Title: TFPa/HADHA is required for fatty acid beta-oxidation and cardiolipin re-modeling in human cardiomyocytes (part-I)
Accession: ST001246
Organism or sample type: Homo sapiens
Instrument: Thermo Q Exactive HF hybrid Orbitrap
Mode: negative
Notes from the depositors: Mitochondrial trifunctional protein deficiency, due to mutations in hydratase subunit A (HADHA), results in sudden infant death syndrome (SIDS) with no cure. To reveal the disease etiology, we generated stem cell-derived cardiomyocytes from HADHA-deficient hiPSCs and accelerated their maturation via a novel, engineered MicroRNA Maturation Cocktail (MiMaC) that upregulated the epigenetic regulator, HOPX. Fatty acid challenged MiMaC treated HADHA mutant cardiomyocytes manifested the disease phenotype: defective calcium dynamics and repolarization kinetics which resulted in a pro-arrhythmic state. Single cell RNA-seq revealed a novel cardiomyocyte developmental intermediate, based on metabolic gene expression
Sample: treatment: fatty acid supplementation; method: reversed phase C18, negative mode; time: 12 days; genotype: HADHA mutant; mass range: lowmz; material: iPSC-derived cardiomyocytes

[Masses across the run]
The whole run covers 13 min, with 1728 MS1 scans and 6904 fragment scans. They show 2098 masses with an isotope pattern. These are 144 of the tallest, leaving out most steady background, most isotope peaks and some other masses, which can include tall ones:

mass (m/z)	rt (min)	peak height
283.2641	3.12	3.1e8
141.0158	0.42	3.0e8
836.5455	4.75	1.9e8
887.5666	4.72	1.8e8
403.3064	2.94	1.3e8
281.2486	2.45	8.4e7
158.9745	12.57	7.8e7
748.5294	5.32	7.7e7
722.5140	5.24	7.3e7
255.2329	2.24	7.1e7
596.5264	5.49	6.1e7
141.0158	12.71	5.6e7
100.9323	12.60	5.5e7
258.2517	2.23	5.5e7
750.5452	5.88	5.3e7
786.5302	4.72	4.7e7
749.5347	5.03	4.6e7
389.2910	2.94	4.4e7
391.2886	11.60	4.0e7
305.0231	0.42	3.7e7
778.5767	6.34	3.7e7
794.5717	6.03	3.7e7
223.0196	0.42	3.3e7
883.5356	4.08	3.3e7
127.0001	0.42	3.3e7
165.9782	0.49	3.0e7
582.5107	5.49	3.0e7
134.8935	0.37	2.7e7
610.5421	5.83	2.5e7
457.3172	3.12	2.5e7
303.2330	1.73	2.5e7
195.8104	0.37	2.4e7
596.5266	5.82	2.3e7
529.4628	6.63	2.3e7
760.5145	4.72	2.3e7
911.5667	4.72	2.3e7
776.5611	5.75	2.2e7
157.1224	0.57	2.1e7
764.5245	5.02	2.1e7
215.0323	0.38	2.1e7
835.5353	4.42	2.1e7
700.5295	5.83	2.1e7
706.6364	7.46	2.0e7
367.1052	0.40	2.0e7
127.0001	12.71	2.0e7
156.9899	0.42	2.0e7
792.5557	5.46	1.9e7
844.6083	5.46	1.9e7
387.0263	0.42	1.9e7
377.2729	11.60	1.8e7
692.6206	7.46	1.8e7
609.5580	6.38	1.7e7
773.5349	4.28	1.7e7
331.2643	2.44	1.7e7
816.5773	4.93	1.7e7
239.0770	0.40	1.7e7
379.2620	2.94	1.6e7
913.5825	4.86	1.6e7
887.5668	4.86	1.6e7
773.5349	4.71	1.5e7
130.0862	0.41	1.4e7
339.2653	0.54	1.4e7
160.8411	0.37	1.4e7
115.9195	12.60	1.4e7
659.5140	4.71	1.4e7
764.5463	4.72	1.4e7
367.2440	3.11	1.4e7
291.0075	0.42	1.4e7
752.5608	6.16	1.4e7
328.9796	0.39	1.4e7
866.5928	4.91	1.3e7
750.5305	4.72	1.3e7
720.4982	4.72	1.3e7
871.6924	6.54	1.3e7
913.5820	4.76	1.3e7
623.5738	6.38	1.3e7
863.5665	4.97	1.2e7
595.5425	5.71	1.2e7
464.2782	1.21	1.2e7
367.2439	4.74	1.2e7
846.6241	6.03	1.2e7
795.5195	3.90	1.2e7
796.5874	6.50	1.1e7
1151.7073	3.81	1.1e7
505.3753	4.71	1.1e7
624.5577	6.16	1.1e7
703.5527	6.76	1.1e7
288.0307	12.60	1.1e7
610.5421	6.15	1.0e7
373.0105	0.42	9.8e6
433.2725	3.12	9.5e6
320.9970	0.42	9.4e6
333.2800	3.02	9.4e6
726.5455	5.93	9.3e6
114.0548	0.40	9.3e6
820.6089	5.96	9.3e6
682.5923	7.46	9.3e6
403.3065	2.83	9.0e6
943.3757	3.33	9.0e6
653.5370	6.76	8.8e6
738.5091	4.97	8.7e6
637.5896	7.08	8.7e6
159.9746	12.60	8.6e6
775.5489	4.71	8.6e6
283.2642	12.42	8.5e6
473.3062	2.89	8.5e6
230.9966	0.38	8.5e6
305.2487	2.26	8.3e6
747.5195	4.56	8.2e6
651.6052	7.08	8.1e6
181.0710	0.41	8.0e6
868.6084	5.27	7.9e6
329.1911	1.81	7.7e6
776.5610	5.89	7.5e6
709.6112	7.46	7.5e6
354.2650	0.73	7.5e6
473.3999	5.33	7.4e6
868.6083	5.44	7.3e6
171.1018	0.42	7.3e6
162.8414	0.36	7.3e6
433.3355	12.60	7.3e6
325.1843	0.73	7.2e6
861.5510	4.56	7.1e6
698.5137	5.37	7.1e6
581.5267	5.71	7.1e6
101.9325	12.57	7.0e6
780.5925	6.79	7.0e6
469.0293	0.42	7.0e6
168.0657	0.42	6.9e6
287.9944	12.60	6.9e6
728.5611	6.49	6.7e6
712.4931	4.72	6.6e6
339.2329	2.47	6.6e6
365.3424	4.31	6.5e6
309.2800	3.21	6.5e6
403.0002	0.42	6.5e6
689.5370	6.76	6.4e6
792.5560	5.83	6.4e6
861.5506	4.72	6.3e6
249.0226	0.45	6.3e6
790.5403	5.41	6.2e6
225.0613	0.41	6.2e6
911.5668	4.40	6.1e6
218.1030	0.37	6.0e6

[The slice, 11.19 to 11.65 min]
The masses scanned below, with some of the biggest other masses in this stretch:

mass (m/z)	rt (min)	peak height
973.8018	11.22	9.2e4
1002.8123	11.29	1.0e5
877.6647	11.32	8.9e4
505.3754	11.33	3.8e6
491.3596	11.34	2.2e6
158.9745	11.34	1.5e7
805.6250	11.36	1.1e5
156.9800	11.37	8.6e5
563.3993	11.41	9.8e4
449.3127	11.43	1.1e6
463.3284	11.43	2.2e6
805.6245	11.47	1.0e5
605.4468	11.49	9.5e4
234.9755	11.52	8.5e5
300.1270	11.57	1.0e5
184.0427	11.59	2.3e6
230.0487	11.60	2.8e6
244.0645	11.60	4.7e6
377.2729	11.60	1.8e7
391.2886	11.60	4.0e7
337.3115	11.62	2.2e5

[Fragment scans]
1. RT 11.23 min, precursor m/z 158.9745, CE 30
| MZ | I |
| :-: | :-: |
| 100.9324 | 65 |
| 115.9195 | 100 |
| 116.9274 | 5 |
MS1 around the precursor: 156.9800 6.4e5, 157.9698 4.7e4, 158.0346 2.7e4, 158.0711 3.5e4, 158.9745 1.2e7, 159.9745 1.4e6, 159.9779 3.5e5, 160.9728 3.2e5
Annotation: Reads as inorganic or metal-containing ion. Confidence 0.80.

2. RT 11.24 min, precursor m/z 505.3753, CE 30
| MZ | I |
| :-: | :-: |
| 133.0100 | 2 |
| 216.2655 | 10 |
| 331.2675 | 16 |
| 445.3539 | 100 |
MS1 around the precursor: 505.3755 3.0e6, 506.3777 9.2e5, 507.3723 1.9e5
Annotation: The ion is C27H53O8-. A better scan would help confirm this. Confidence 0.91.
Annotated peaks: 445.3539 C25H49O6- (loss of C2H4O2)

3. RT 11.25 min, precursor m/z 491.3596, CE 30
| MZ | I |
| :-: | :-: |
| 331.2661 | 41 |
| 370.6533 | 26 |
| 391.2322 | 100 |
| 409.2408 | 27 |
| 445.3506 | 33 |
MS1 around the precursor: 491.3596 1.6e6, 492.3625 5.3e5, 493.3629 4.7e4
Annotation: Best ion formula, uncertain: C26H51O8-. A better scan would help confirm this.

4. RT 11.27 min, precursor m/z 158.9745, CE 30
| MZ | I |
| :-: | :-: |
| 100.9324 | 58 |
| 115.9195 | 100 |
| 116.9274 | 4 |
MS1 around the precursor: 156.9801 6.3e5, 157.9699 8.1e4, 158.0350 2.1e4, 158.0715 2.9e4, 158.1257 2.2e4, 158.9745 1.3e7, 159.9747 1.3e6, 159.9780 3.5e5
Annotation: Reads as inorganic or metal-containing ion. Confidence 0.80.

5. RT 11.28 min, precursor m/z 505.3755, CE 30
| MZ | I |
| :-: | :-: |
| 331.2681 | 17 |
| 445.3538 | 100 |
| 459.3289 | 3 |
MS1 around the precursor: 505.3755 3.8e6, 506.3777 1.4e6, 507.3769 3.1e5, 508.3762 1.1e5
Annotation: Best ion formula, uncertain: C27H53O8-. Confidence 0.86.
Annotated peaks: 445.3538 C25H49O6- (loss of C2H4O2)

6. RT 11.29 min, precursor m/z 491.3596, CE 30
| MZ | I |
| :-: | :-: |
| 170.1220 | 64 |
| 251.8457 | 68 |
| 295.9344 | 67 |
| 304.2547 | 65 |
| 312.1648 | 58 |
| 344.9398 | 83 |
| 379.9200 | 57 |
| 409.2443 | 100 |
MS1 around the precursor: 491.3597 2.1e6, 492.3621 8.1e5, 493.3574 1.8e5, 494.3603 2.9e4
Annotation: The ion is C26H51O8-. A better scan would help confirm this. Much of the strong signal is not assigned to this ion.

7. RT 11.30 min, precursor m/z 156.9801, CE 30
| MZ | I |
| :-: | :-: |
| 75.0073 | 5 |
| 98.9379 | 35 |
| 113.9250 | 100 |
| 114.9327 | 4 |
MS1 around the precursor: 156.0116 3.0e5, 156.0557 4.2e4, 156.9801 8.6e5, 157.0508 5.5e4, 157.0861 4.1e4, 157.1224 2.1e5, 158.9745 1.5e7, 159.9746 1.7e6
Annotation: Reads as inorganic or metal-containing ion. Confidence 0.80.

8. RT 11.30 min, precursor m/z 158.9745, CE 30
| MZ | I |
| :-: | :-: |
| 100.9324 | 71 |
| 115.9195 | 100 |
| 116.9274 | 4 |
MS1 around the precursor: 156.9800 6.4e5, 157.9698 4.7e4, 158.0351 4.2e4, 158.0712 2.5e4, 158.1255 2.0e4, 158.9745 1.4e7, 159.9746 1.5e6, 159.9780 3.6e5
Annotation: Reads as inorganic or metal-containing ion. Confidence 0.80.

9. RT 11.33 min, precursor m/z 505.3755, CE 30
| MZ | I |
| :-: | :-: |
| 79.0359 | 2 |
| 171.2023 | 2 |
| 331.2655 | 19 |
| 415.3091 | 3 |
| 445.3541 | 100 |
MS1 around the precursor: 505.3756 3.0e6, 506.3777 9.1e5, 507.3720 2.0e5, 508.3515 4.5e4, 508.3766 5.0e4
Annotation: Best ion formula, uncertain: C27H53O8-. Confidence 0.80.
Annotated peaks: 445.3541 C25H49O6- (loss of C2H4O2)

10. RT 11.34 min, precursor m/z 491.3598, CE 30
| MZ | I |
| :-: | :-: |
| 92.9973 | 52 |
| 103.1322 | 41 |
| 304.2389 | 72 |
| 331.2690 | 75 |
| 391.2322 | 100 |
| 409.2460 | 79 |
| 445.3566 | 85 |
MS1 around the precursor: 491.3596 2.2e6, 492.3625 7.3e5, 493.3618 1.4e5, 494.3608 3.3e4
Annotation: Best ion formula, uncertain: C26H51O8-. A better scan would help confirm this.

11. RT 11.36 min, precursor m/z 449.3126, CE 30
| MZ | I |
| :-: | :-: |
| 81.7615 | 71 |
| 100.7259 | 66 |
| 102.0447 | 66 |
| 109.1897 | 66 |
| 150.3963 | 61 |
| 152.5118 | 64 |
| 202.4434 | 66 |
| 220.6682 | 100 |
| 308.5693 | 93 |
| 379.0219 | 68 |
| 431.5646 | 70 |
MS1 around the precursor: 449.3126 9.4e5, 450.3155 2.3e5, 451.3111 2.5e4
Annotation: Best ion formula, uncertain: C23H45O8-. A better scan would help confirm this. Much of the strong signal is not assigned to this ion.

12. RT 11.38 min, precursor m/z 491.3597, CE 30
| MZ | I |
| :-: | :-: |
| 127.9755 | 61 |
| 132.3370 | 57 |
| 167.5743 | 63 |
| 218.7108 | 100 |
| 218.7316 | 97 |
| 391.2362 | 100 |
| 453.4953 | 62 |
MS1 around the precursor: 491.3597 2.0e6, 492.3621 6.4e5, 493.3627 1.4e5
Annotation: Best ion formula, uncertain: C26H51O8-. A better scan would help confirm this. Much of the strong signal is not assigned to this ion.

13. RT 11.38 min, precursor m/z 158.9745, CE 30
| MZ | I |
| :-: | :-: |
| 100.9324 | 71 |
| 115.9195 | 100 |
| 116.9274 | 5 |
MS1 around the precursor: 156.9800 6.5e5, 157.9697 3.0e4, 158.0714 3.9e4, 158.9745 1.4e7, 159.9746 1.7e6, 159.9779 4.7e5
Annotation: Reads as inorganic or metal-containing ion. Confidence 0.80.

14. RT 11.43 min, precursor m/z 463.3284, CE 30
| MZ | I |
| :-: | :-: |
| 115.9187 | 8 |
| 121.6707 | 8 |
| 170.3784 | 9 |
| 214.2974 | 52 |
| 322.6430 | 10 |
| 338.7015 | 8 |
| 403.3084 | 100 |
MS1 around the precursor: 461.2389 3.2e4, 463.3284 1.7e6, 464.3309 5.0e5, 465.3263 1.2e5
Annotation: Best ion formula, uncertain: C24H47O8-. A better scan would help confirm this.

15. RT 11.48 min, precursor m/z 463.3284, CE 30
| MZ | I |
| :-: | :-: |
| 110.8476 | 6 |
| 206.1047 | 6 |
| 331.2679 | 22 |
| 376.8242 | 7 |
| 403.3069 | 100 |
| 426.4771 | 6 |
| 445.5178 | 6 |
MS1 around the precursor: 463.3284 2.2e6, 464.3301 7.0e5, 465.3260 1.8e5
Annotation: Best ion formula, uncertain: C24H47O8-. Confidence 0.67.
Possible structures for C22H44O6 [M+CH3COO]- (probability): 2-hexadecoxy-6-(hydroxymethyl)oxane-3,4,5-triol, CCCCCCCCCCCCCCCCOC1OC(CO)C(O)C(O)C1O: 0.16; none of these: 0.84
Annotated peaks: 403.3069 C22H43O6- (loss of C2H4O2)

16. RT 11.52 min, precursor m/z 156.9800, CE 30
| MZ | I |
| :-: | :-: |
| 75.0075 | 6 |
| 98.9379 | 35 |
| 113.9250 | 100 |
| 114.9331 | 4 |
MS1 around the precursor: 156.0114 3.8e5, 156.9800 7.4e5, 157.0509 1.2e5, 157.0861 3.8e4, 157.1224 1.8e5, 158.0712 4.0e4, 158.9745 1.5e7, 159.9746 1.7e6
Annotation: Reads as inorganic or metal-containing ion. Confidence 0.80.

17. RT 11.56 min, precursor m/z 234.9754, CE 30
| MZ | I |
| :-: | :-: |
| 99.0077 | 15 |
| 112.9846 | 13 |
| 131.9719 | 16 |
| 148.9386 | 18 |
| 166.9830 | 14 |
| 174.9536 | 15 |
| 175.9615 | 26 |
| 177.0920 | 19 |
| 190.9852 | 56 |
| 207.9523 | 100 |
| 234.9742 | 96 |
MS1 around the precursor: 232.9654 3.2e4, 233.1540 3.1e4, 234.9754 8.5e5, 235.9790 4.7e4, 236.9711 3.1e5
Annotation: Reads as inorganic or metal-containing ion. Confidence 0.80.

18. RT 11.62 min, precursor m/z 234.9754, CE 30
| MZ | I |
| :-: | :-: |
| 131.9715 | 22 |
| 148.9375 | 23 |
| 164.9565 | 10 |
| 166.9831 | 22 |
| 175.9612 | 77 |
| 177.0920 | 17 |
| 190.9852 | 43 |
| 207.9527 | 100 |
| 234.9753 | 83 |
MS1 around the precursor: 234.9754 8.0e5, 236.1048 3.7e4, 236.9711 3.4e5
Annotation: Reads as inorganic or metal-containing ion. Confidence 0.80.

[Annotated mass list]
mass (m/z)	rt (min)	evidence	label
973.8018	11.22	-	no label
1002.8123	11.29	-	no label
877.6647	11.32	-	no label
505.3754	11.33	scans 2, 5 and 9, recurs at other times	probably C27H53O8- (perhaps background, or a peak's tail)
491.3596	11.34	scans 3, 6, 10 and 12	tentatively C26H51O8-
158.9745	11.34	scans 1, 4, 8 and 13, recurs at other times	probably an inorganic or metal-containing ion (perhaps background, or a peak's tail)
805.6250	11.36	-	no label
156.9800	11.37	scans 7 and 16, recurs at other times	probably an inorganic or metal-containing ion (perhaps background, or a peak's tail)
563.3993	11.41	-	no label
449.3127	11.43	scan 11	tentatively C23H45O8- (the spectrum may be mixed)
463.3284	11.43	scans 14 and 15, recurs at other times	tentatively C24H47O8- (perhaps background, or a peak's tail)
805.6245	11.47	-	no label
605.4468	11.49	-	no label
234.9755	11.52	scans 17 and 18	probably an inorganic or metal-containing ion
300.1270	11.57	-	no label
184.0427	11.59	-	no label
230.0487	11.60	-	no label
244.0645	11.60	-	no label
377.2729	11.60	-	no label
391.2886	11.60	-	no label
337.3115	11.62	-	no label